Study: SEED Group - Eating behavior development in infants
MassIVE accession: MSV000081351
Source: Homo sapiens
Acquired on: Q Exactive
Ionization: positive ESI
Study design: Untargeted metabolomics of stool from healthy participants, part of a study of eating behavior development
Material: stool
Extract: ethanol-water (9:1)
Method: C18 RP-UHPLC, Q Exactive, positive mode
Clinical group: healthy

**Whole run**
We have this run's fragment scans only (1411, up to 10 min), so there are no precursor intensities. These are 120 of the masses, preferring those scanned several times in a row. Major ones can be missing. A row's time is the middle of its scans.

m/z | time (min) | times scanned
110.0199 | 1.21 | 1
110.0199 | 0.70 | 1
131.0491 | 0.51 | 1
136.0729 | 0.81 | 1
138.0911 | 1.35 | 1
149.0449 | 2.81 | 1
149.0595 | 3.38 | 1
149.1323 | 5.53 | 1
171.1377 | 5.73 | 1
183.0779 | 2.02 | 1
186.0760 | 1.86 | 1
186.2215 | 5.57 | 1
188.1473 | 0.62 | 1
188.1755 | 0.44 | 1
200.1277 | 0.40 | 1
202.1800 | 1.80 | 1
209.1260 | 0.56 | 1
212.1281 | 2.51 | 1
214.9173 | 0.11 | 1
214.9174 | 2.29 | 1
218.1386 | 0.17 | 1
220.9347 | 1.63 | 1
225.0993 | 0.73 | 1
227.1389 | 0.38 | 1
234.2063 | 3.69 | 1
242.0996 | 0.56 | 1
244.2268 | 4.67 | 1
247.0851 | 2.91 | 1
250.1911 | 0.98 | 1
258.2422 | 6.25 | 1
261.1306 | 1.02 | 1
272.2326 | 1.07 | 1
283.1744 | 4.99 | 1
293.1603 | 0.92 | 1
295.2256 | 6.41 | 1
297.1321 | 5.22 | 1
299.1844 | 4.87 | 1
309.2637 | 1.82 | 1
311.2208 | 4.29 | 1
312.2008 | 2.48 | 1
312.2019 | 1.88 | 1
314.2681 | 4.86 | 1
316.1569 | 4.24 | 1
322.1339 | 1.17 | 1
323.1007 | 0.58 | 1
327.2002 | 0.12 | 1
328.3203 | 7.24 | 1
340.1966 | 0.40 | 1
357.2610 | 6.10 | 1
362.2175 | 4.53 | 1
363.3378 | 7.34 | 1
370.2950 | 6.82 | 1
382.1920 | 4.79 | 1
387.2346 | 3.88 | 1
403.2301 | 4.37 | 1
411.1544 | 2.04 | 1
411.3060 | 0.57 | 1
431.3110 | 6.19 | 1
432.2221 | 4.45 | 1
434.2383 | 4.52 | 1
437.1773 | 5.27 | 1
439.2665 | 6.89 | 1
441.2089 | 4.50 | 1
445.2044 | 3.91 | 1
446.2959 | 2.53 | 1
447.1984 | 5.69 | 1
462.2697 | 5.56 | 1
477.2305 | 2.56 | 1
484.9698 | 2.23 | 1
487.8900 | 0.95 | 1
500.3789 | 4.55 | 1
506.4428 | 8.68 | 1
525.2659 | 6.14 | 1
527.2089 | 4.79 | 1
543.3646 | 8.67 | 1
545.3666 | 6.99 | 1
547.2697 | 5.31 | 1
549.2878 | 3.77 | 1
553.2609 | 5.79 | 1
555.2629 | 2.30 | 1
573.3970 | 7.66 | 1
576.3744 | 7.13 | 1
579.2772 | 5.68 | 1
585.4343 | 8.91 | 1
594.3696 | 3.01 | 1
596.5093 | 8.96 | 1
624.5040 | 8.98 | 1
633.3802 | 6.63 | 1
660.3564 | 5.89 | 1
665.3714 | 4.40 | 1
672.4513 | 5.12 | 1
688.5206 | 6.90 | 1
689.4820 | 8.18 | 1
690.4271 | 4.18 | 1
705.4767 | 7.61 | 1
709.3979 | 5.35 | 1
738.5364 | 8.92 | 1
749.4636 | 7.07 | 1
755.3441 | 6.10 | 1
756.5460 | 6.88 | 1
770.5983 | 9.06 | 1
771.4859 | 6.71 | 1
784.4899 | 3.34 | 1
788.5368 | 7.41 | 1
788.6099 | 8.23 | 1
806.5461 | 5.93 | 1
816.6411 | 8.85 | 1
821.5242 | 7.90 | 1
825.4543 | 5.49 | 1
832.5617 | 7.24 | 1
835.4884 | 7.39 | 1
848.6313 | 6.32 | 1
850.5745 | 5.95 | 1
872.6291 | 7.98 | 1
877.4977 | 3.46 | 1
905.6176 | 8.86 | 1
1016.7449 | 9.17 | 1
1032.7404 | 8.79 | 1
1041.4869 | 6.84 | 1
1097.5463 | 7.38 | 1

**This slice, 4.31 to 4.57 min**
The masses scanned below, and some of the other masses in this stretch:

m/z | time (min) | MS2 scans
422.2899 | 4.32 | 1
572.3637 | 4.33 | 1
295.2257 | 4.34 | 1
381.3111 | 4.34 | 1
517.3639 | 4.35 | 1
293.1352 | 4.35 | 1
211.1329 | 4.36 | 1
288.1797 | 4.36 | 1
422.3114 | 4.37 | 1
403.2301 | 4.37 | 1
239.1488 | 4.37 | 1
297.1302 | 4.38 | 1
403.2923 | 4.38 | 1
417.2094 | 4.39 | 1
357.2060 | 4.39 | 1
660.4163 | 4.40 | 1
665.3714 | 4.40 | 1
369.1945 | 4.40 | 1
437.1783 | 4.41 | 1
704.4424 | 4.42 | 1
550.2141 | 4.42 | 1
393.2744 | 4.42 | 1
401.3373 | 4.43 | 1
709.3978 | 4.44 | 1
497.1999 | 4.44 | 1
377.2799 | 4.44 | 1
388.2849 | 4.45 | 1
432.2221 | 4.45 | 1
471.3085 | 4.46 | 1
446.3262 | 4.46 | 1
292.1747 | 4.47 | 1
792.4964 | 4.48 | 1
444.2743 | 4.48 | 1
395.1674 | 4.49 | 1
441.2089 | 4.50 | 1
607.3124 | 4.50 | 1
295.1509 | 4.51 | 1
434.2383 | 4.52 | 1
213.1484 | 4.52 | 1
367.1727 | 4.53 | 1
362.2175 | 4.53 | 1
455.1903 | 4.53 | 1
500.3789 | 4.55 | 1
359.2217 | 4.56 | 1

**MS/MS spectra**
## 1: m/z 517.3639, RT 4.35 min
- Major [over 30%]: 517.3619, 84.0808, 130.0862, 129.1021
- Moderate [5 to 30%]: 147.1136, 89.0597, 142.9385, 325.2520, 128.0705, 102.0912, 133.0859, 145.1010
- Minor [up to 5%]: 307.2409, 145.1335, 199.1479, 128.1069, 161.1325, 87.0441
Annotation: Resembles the [M+H-H2O]+ spectrum of Lys-CDCA (CC(CCC(=O)NC(CCCCN)C(=O)O)C1CCC2C3C(O)CC4CC(O)CCC4(C)C3CCC12C, m/z 503.3843); the precursor differs by +O -H2. That gives C30H49N2O5+. The formula is firmer than the structure.
Peak formulas, by exact mass:
- m/z 84.0808 C5H10N+
- m/z 128.0705 C6H10NO2+
- m/z 129.1021 C6H13N2O+
- m/z 130.0862 C6H12NO2+
- m/z 145.1010 C11H13+
- m/z 147.1136 C6H15N2O2+
- m/z 161.1325 C12H17+
- m/z 199.1479 C15H19+
- m/z 517.3619 C30H49N2O5+ precursor

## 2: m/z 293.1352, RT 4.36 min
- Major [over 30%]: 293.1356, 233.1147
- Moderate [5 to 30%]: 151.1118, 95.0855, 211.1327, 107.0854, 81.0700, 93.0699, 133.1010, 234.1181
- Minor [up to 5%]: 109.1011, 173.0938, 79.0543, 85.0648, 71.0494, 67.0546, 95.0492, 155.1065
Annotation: Ion formula probably C14H22NaO5+. Confidence 0.69.
Peak formulas, by exact mass:
- m/z 79.0543 C6H7+
- m/z 81.0700 C6H9+
- m/z 93.0699 C7H9+
- m/z 95.0855 C7H11+ loss of C7H11NaO5
- m/z 107.0854 C8H11+ loss of C6H11NaO5
- m/z 109.1011 C8H13+ loss of C6H9NaO5
- m/z 151.1118 C10H15O+ loss of C4H7NaO4
- m/z 173.0938 C10H14NaO+ loss of C4H8O4
- m/z 211.1327 C12H19O3+ loss of C2H3NaO2
- m/z 233.1147 C12H18NaO3+ loss of C2H4O2
- m/z 293.1356 C14H22NaO5+ precursor

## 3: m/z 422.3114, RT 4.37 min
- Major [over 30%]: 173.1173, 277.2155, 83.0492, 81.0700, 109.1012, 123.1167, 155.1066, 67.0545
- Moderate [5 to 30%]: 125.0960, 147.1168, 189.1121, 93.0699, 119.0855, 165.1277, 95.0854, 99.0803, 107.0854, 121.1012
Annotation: Probably MG 18:1;O3, C21H40O7, as [M+NH4]+. Confidence 0.81.
Peak formulas, by exact mass:
- m/z 67.0545 C5H7+
- m/z 81.0700 C6H9+
- m/z 83.0492 C5H7O+
- m/z 93.0699 C7H9+
- m/z 95.0854 C7H11+
- m/z 99.0803 C6H11O+
- m/z 107.0854 C8H11+
- m/z 109.1012 C8H13+
- m/z 119.0855 C9H11+
- m/z 121.1012 C9H13+
- m/z 123.1167 C9H15+
- m/z 125.0960 C8H13O+
- m/z 147.1168 C11H15+
- m/z 155.1066 C9H15O2+
- m/z 165.1277 C11H17O+
- m/z 173.1173 C9H17O3+
- m/z 189.1121 C9H17O4+
- m/z 277.2155 C18H29O2+

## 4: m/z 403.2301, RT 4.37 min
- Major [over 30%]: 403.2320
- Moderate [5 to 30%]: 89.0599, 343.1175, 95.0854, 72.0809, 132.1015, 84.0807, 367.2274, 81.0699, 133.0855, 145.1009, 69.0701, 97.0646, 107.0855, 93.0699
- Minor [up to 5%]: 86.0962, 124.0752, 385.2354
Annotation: Fragments with one fitting formula: 145.1009 C11H13+, 107.0855 C8H11+, 95.0854 C7H11+, 93.0699 C7H9+, 89.0599 C4H9O2+, 86.0962 C5H12N+, 84.0807 C5H10N+, 81.0699 C6H9+, 72.0809 C4H10N+, 69.0701 C5H9+. Possible markers: 89.0599 (polyethylene glycol unit), 86.0962 (leucine or isoleucine immonium), 84.0807 (lysine or pipecolate immonium). Formula: undetermined. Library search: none.

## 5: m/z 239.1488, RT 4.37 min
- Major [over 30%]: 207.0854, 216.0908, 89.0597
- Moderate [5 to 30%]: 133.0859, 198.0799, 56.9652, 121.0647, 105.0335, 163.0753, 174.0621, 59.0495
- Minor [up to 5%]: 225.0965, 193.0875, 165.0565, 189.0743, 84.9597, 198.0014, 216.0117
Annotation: The ion is C10H23O6+. A better scan would help confirm this. Some main peaks are unassigned, so the spectrum may be mixed.

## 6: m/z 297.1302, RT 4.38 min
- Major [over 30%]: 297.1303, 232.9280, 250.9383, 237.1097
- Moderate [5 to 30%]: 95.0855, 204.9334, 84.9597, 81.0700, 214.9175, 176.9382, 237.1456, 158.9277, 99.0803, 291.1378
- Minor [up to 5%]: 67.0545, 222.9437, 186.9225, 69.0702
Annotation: Ion formula probably C13H22NaO6+. A better scan would help confirm this.

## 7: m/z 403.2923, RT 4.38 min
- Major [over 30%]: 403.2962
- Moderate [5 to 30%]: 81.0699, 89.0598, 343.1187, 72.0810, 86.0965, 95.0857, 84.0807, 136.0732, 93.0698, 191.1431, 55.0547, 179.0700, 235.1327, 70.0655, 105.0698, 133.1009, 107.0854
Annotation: Likely formula C22H40N2O3 ([M+Na]+, ion C22H40N2NaO3+). This ion alone may not settle the call. Confidence 0.73.
Peak formulas, by exact mass:
- m/z 55.0547 C4H7+
- m/z 70.0655 C4H8N+
- m/z 72.0810 C4H10N+
- m/z 81.0699 C6H9+
- m/z 84.0807 C5H10N+
- m/z 86.0965 C5H12N+
- m/z 93.0698 C7H9+
- m/z 95.0857 C7H11+
- m/z 105.0698 C8H9+
- m/z 107.0854 C8H11+
- m/z 136.0732 C6H11NNaO+
- m/z 179.0700 C10H11O3+
- m/z 191.1431 C13H19O+
- m/z 235.1327 C14H19O3+
- m/z 403.2962 C22H40N2NaO3+ precursor

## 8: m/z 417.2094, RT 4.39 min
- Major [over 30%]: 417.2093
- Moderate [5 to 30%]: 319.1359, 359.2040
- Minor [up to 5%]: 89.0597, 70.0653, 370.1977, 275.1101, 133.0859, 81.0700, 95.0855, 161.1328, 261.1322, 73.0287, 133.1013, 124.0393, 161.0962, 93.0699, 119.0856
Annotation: Fragments with one fitting formula: 161.1328 C12H17+, 124.0393 C6H6NO2+, 119.0856 C9H11+, 95.0855 C7H11+, 93.0699 C7H9+, 89.0597 C4H9O2+, 81.0700 C6H9+, 73.0287 C3H5O2+, 70.0653 C4H8N+. Possible markers: 89.0597 (polyethylene glycol unit), 70.0653 (proline immonium). Formula: undetermined. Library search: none.

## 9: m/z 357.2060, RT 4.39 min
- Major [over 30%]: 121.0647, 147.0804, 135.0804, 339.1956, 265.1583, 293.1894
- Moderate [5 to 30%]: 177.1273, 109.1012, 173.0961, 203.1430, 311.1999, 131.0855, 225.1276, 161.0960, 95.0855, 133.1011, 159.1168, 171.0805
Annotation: The ion is C22H29O4+. Confidence 1.00. Likely class: Steroids and steroid derivatives.
Peak formulas, by exact mass:
- m/z 95.0855 C7H11+
- m/z 109.1012 C8H13+
- m/z 121.0647 C8H9O+
- m/z 131.0855 C10H11+
- m/z 135.0804 C9H11O+
- m/z 147.0804 C10H11O+
- m/z 159.1168 C12H15+ loss of C10H14O4
- m/z 161.0960 C11H13O+ loss of C11H16O3
- m/z 171.0805 C12H11O+ loss of C10H18O3
- m/z 173.0961 C12H13O+ loss of C10H16O3
- m/z 177.1273 C12H17O+ loss of C10H12O3
- m/z 203.1430 C14H19O+ loss of C8H10O3
- m/z 225.1276 C16H17O+ loss of C6H12O3
- m/z 265.1583 C19H21O+ loss of C3H8O3
- m/z 293.1894 C21H25O+ loss of CH2O2 + H2O
- m/z 311.1999 C21H27O2+ loss of CH2O2
- m/z 339.1956 C22H27O3+ loss of H2O

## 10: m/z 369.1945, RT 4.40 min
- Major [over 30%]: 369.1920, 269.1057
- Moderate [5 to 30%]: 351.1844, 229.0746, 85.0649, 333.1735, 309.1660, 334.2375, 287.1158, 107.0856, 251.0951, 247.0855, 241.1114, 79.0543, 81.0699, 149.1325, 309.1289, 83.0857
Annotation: Mass differences fit H2O to 351.1844, 2 H2O to 333.1735. Tentative formulas, best first: C17H29N4O3S+, score 0.53; C16H35O5P2+, score 0.19. The first would be C17H28N4O3S as [M+H]+. If C17H29N4O3S+: peaks explained: 351.1844 C17H27N4O2S+, 333.1735 C17H25N4OS+, 287.1158 C11H19N4O3S+, 269.1057 C11H17N4O2S+, 251.0951 C11H15N4OS+, 247.0855 C8H15N4O3S+, 241.1114 C10H17N4OS+, 229.0746 C8H13N4O2S+, 149.1325 C11H17+, 107.0856 C8H11+, 85.0649 C5H9O+, 83.0857 C6H11+, 81.0699 C6H9+, 79.0543 C6H7+. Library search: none.

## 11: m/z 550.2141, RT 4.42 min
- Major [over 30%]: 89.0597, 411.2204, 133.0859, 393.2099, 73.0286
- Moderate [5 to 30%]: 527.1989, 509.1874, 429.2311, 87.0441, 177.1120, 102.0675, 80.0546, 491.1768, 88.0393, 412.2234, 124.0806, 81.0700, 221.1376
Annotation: Fragments with one fitting formula: 89.0597 C4H9O2+, 88.0393 C3H6NO2+, 87.0441 C4H7O2+, 81.0700 C6H9+, 73.0286 C3H5O2+. Possible markers: 89.0597 (polyethylene glycol unit). Formula: undetermined. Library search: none.

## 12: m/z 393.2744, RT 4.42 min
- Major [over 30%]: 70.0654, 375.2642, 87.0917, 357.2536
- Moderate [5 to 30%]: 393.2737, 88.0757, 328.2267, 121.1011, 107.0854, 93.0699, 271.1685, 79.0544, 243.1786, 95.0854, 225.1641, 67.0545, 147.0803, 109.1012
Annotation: Likely formula C22H36N2O4 ([M+H]+, ion C22H37N2O4+). Confidence 0.85.
Peak formulas, by exact mass:
- m/z 67.0545 C5H7+
- m/z 70.0654 C4H8N+
- m/z 79.0544 C6H7+
- m/z 87.0917 C4H11N2+
- m/z 88.0757 C4H10NO+
- m/z 93.0699 C7H9+
- m/z 95.0854 C7H11+
- m/z 107.0854 C8H11+
- m/z 109.1012 C8H13+
- m/z 121.1011 C9H13+
- m/z 147.0803 C10H11O+
- m/z 328.2267 C21H30NO2+
- m/z 357.2536 C22H33N2O2+ loss of 2 H2O
- m/z 375.2642 C22H35N2O3+ loss of H2O
- m/z 393.2737 C22H37N2O4+ precursor

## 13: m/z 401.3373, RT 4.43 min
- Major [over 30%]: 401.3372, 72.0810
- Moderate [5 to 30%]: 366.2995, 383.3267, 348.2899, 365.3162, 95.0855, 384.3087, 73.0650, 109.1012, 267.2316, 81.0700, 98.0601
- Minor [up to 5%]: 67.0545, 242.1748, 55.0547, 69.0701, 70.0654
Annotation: Likely formula C22H44N2O4 ([M+H]+, ion C22H45N2O4+). Confidence 0.97.
Peak formulas, by exact mass:
- m/z 55.0547 C4H7+
- m/z 67.0545 C5H7+
- m/z 69.0701 C5H9+
- m/z 70.0654 C4H8N+
- m/z 72.0810 C4H10N+
- m/z 73.0650 C4H9O+
- m/z 81.0700 C6H9+
- m/z 95.0855 C7H11+
- m/z 98.0601 C5H8NO+
- m/z 109.1012 C8H13+
- m/z 242.1748 C13H24NO3+ loss of C9H21NO
- m/z 267.2316 C17H31O2+ loss of C5H14N2O2
- m/z 348.2899 C22H38NO2+ loss of 2 H2O + NH3
- m/z 365.3162 C22H41N2O2+ loss of 2 H2O
- m/z 366.2995 C22H40NO3+ loss of H2O + NH3
- m/z 383.3267 C22H43N2O3+ loss of H2O
- m/z 401.3372 C22H45N2O4+ precursor

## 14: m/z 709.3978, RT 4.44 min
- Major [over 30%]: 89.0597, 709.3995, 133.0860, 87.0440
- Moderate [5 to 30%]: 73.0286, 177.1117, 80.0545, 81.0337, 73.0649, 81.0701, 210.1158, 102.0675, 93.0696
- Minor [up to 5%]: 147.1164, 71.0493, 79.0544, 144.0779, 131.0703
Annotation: Likely formula C32H62O15 ([M+Na]+, ion C32H62NaO15+). A better scan would help confirm this. Confidence 0.72.
Chance of each structure for C32H62O15 [M+Na]+:
- CCCCCCCC(=O)OCCOCCOCCOCCOCCOCCOCCOCCOCCOCCOCCOCC(=O)O, p=15%
- CCCCC(CC)C(=O)OCCOCCOCCOCCOCCOCCOCCOCCOCCOCCOCCOCC(=O)O, p=11%
- not listed, p=74%
Peak formulas, by exact mass:
- m/z 71.0493 C4H7O+
- m/z 73.0286 C3H5O2+
- m/z 73.0649 C4H9O+
- m/z 79.0544 C6H7+
- m/z 81.0337 C5H5O+
- m/z 81.0701 C6H9+
- m/z 87.0440 C4H7O2+
- m/z 89.0597 C4H9O2+
- m/z 93.0696 C7H9+
- m/z 147.1164 C11H15+
- m/z 177.1117 C8H17O4+
- m/z 709.3995 C32H62NaO15+ precursor

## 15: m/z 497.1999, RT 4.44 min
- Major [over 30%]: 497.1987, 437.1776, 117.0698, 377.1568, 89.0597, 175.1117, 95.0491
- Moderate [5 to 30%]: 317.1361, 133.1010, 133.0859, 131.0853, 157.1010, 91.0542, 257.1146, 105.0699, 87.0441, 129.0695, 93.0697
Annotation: Likely formula C22H34O11 ([M+Na]+, ion C22H34NaO11+). Confidence 0.80.
Peak formulas, by exact mass:
- m/z 87.0441 C4H7O2+
- m/z 89.0597 C4H9O2+
- m/z 91.0542 C7H7+
- m/z 93.0697 C7H9+
- m/z 95.0491 C6H7O+
- m/z 105.0699 C8H9+
- m/z 117.0698 C9H9+
- m/z 129.0695 C10H9+
- m/z 131.0853 C10H11+
- m/z 157.1010 C12H13+
- m/z 175.1117 C12H15O+
- m/z 257.1146 C14H18NaO3+
- m/z 317.1361 C16H22NaO5+ loss of C6H12O6
- m/z 377.1568 C18H26NaO7+ loss of C4H8O4
- m/z 437.1776 C20H30NaO9+ loss of C2H4O2
- m/z 497.1987 C22H34NaO11+ precursor

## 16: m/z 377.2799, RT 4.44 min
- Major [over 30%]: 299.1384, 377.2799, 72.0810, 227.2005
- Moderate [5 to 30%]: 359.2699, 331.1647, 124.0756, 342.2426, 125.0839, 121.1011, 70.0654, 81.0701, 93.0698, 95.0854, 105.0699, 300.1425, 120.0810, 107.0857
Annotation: Ion formula probably C22H37N2O3+. Confidence 0.61.
Chance of each structure for C22H36N2O3 [M+H]+:
- CC(=NO)C1CCC2C3CCC4CC(=NO)CCC4(C)C3C(C)(O)CC12C, p=15%
- not listed, p=85%
Peak formulas, by exact mass:
- m/z 70.0654 C4H8N+
- m/z 72.0810 C4H10N+
- m/z 81.0701 C6H9+
- m/z 93.0698 C7H9+
- m/z 95.0854 C7H11+
- m/z 105.0699 C8H9+
- m/z 107.0857 C8H11+
- m/z 120.0810 C8H10N+
- m/z 121.1011 C9H13+
- m/z 124.0756 C7H10NO+
- m/z 227.2005 C14H27O2+ loss of C8H10N2O
- m/z 342.2426 C22H32NO2+ loss of H2O + NH3
- m/z 359.2699 C22H35N2O2+ loss of H2O
- m/z 377.2799 C22H37N2O3+ precursor

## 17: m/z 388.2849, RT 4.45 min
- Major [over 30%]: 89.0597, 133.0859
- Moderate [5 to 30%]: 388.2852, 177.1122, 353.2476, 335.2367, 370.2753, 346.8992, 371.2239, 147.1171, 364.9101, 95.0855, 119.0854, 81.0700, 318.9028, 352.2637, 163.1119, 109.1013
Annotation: Ion formula probably C24H38NO3+. Confidence 0.63.
Peak formulas, by exact mass:
- m/z 81.0700 C6H9+
- m/z 95.0855 C7H11+
- m/z 109.1013 C8H13+
- m/z 119.0854 C9H11+
- m/z 147.1171 C11H15+
- m/z 163.1119 C11H15O+
- m/z 335.2367 C24H31O+ loss of 2 H2O + NH3
- m/z 352.2637 C24H34NO+ loss of 2 H2O
- m/z 353.2476 C24H33O2+ loss of H2O + NH3
- m/z 370.2753 C24H36NO2+ loss of H2O
- m/z 388.2852 C24H38NO3+ precursor

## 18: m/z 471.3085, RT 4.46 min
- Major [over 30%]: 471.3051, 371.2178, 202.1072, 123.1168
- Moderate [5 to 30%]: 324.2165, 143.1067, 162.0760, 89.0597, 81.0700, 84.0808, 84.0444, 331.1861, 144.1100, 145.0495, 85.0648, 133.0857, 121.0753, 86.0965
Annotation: Ion formula probably C24H43N2O7+. A better scan would help confirm this. Confidence 0.60.
Peak formulas, by exact mass:
- m/z 81.0700 C6H9+
- m/z 84.0444 C4H6NO+
- m/z 84.0808 C5H10N+
- m/z 85.0648 C5H9O+
- m/z 86.0965 C5H12N+
- m/z 121.0753 C7H9N2+
- m/z 123.1168 C9H15+
- m/z 143.1067 C8H15O2+
- m/z 145.0495 C6H9O4+
- m/z 162.0760 C6H12NO4+
- m/z 202.1072 C9H16NO4+
- m/z 324.2165 C18H30NO4+ loss of C6H13NO3
- m/z 331.1861 C15H27N2O6+ loss of C9H16O
- m/z 371.2178 C18H31N2O6+ loss of C6H12O
- m/z 471.3051 C24H43N2O7+ precursor

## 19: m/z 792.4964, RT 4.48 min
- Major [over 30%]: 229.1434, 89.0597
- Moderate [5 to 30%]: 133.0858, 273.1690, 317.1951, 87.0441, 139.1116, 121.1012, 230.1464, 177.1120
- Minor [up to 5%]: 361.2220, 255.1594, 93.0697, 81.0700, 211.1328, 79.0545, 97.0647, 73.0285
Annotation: Likely formula C36H70O17 ([M+NH4]+, ion C36H74NO17+). Confidence 0.83.
Chance of each structure for C36H70O17 [M+NH4]+:
- O=C(O)CCCCCCCCC(=O)OCCOCCOCCOCCOCCOCCOCCOCCOCCOCCOCCOCCOCCO (in silico), p=10%
- not listed, p=90%
Peak formulas, by exact mass:
- m/z 87.0441 C4H7O2+
- m/z 89.0597 C4H9O2+
- m/z 121.1012 C9H13+
- m/z 139.1116 C9H15O+
- m/z 177.1120 C8H17O4+
- m/z 229.1434 C12H21O4+
- m/z 273.1690 C14H25O5+
- m/z 317.1951 C16H29O6+
- m/z 361.2220 C18H33O7+

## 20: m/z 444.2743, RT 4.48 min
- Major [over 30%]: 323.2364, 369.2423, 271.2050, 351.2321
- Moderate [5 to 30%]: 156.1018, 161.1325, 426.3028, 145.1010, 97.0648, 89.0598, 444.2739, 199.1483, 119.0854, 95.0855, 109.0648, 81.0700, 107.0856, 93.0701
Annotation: Likely formula C26H37NO5 ([M+H]+, ion C26H38NO5+). Confidence 0.86. Likely class: Steroids and steroid derivatives.
Chance of each structure for C26H37NO5 [M+H]+:
- CC(CCC(=O)NCC(=O)O)C1CCC2C3CCC4=CC(=O)CCC4(C)C3CC(=O)C12C (in silico), p=17%
- not listed, p=83%
Peak formulas, by exact mass:
- m/z 81.0700 C6H9+
- m/z 93.0701 C7H9+
- m/z 95.0855 C7H11+
- m/z 97.0648 C6H9O+
- m/z 107.0856 C8H11+
- m/z 109.0648 C7H9O+
- m/z 119.0854 C9H11+
- m/z 145.1010 C11H13+
- m/z 156.1018 C8H14NO2+
- m/z 161.1325 C12H17+
- m/z 199.1483 C15H19+
- m/z 271.2050 C19H27O+ loss of C7H11NO4
- m/z 323.2364 C23H31O+ loss of C3H7NO4
- m/z 351.2321 C24H31O2+ loss of C2H7NO3
- m/z 369.2423 C24H33O3+ loss of C2H5NO2
- m/z 444.2739 C26H38NO5+ precursor

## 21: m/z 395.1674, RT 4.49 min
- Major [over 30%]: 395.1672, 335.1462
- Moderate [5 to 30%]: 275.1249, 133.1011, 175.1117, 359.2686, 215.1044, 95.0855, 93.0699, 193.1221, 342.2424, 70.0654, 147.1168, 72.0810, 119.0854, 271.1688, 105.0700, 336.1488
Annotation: Mass differences fit C2H4O2 to 335.1462, C6H12O6 to 215.1044. Fragments with one fitting formula: 147.1168 C11H15+, 119.0854 C9H11+, 105.0700 C8H9+, 95.0855 C7H11+, 93.0699 C7H9+, 72.0810 C4H10N+, 70.0654 C4H8N+. Formula: undetermined. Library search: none.

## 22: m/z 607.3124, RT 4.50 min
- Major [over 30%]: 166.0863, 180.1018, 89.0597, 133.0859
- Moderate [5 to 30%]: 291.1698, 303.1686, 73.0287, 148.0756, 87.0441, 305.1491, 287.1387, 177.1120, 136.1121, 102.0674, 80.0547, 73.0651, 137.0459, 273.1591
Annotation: Likely formula C33H42N4O7 ([M+H]+, ion C33H43N4O7+). Confidence 0.88. Likely class: Tetrapyrroles and derivatives.
Peak formulas, by exact mass:
- m/z 73.0287 C3H5O2+
- m/z 73.0651 C4H9O+
- m/z 87.0441 C4H7O2+
- m/z 136.1121 C9H14N+
- m/z 137.0459 C5H5N4O+
- m/z 148.0756 C9H10NO+
- m/z 166.0863 C9H12NO2+
- m/z 180.1018 C10H14NO2+
- m/z 273.1591 C16H21N2O2+
- m/z 287.1387 C16H19N2O3+
- m/z 291.1698 C16H23N2O3+
- m/z 305.1491 C16H21N2O4+

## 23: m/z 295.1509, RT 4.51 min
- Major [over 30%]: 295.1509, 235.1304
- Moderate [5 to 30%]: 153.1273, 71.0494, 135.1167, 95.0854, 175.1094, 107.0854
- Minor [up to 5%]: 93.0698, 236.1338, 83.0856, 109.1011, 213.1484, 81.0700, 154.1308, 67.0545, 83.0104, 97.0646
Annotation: Ion formula probably C14H24NaO5+. This ion alone may not settle the call. Confidence 0.89.
Peak formulas, by exact mass:
- m/z 71.0494 C4H7O+
- m/z 81.0700 C6H9+
- m/z 83.0856 C6H11+
- m/z 93.0698 C7H9+
- m/z 95.0854 C7H11+
- m/z 107.0854 C8H11+ loss of C6H13NaO5
- m/z 109.1011 C8H13+ loss of C6H11NaO5
- m/z 135.1167 C10H15+ loss of C4H9NaO5
- m/z 153.1273 C10H17O+ loss of C4H7NaO4
- m/z 175.1094 C10H16NaO+ loss of C4H8O4
- m/z 213.1484 C12H21O3+ loss of C2H3NaO2
- m/z 235.1304 C12H20NaO3+ loss of C2H4O2
- m/z 295.1509 C14H24NaO5+ precursor

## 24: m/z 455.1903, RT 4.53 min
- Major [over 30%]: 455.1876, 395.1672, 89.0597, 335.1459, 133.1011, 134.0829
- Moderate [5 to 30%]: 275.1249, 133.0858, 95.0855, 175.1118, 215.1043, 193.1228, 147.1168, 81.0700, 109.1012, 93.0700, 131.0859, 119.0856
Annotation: Likely formula C20H32O10 ([M+Na]+, ion C20H32NaO10+). Confidence 0.77.
Chance of each structure for C20H32O10 [M+Na]+:
- 5,6,7,8-tetraacetyloxydodecanoic acid, CCCCC(OC(C)=O)C(OC(C)=O)C(OC(C)=O)C(CCCC(=O)O)OC(C)=O, p=20%
- not listed, p=80%
Peak formulas, by exact mass:
- m/z 81.0700 C6H9+
- m/z 89.0597 C4H9O2+
- m/z 93.0700 C7H9+
- m/z 95.0855 C7H11+
- m/z 109.1012 C8H13+
- m/z 119.0856 C9H11+
- m/z 131.0859 C10H11+
- m/z 147.1168 C11H15+
- m/z 175.1118 C12H15O+
- m/z 193.1228 C12H17O2+
- m/z 215.1043 C12H16NaO2+
- m/z 275.1249 C14H20NaO4+ loss of C6H12O6
- m/z 335.1459 C16H24NaO6+ loss of C4H8O4
- m/z 395.1672 C18H28NaO8+ loss of C2H4O2
- m/z 455.1876 C20H32NaO10+ precursor

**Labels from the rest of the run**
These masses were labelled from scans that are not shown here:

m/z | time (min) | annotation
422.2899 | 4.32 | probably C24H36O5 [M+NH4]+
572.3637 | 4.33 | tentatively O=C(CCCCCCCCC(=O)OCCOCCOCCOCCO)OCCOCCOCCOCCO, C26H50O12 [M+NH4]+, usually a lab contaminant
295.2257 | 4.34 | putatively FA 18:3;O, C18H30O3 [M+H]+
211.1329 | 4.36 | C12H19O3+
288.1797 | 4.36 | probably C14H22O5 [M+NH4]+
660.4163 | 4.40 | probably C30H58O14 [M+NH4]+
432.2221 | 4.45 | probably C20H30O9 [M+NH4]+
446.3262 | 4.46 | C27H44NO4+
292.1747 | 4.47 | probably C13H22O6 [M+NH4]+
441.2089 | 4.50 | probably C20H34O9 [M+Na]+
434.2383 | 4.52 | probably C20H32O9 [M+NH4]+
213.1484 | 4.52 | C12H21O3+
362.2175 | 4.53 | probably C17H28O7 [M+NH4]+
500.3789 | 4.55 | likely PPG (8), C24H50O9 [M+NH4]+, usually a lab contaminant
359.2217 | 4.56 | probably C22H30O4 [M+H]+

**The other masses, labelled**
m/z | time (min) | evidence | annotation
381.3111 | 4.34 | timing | probably [M+H]+ of the molecule that gives 403.2923 (C22H40N2O3)
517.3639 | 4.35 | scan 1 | C30H49N2O5+
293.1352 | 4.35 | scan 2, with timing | probably [M+Na]+ of the molecule that gives 288.1797 (C14H22O5)
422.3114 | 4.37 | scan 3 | likely MG 18:1;O3, C21H40O7 [M+NH4]+
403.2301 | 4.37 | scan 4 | unknown
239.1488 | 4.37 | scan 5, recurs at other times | probably C10H23O6+ (the spectrum may be mixed) (perhaps background, or a peak's tail)
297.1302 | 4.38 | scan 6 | tentatively C13H22NaO6+
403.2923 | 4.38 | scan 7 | probably C22H40N2O3 [M+Na]+
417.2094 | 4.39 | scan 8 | unknown
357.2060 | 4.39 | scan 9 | C22H29O4+
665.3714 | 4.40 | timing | probably [M+Na]+ of the molecule that gives 660.4163 (C30H58O14)
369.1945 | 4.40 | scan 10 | unknown
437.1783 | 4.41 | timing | probably [M+Na]+ of the molecule that gives 432.2221 (C20H30O9)
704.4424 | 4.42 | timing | probably [M+NH4]+ of the molecule that gives 709.3978 (C32H62O15)
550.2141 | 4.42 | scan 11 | unknown
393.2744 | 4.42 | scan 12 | probably C22H36N2O4 [M+H]+
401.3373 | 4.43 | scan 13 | probably C22H44N2O4 [M+H]+
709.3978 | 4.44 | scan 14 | probably C32H62O15 [M+Na]+
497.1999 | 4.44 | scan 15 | probably C22H34O11 [M+Na]+
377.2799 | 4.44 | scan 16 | tentatively C22H37N2O3+
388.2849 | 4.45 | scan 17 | tentatively C24H38NO3+
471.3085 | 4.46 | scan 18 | tentatively C24H43N2O7+
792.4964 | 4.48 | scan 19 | probably C36H70O17 [M+NH4]+
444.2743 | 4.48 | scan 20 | probably C26H37NO5 [M+H]+
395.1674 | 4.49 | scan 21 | unknown
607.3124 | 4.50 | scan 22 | probably C33H42N4O7 [M+H]+
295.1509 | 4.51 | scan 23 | tentatively C14H24NaO5+
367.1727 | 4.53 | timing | probably [M+Na]+ of the molecule that gives 362.2175 (C17H28O7)
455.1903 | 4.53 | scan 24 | probably C20H32O10 [M+Na]+

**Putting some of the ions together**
- At 4.36 min, 2 masses probably come from one molecule, C14H22O5: 288.1797 [M+NH4]+ and 293.1352 [M+Na]+.
- At 4.38 min, 2 masses probably come from one molecule, C22H40N2O3: 403.2923 [M+Na]+ and 381.3111 [M+H]+.
- At 4.40 min, 2 masses probably come from one molecule, C30H58O14: 660.4163 [M+NH4]+ and 665.3714 [M+Na]+.
- At 4.44 min, 2 masses probably come from one molecule, C32H62O15: 709.3978 [M+Na]+ and 704.4424 [M+NH4]+.
- At 4.45 min, 2 masses probably come from one molecule, C20H30O9: 432.2221 [M+NH4]+ and 437.1783 [M+Na]+.
- At 4.53 min, 2 masses probably come from one molecule, C17H28O7: 362.2175 [M+NH4]+ and 367.1727 [M+Na]+.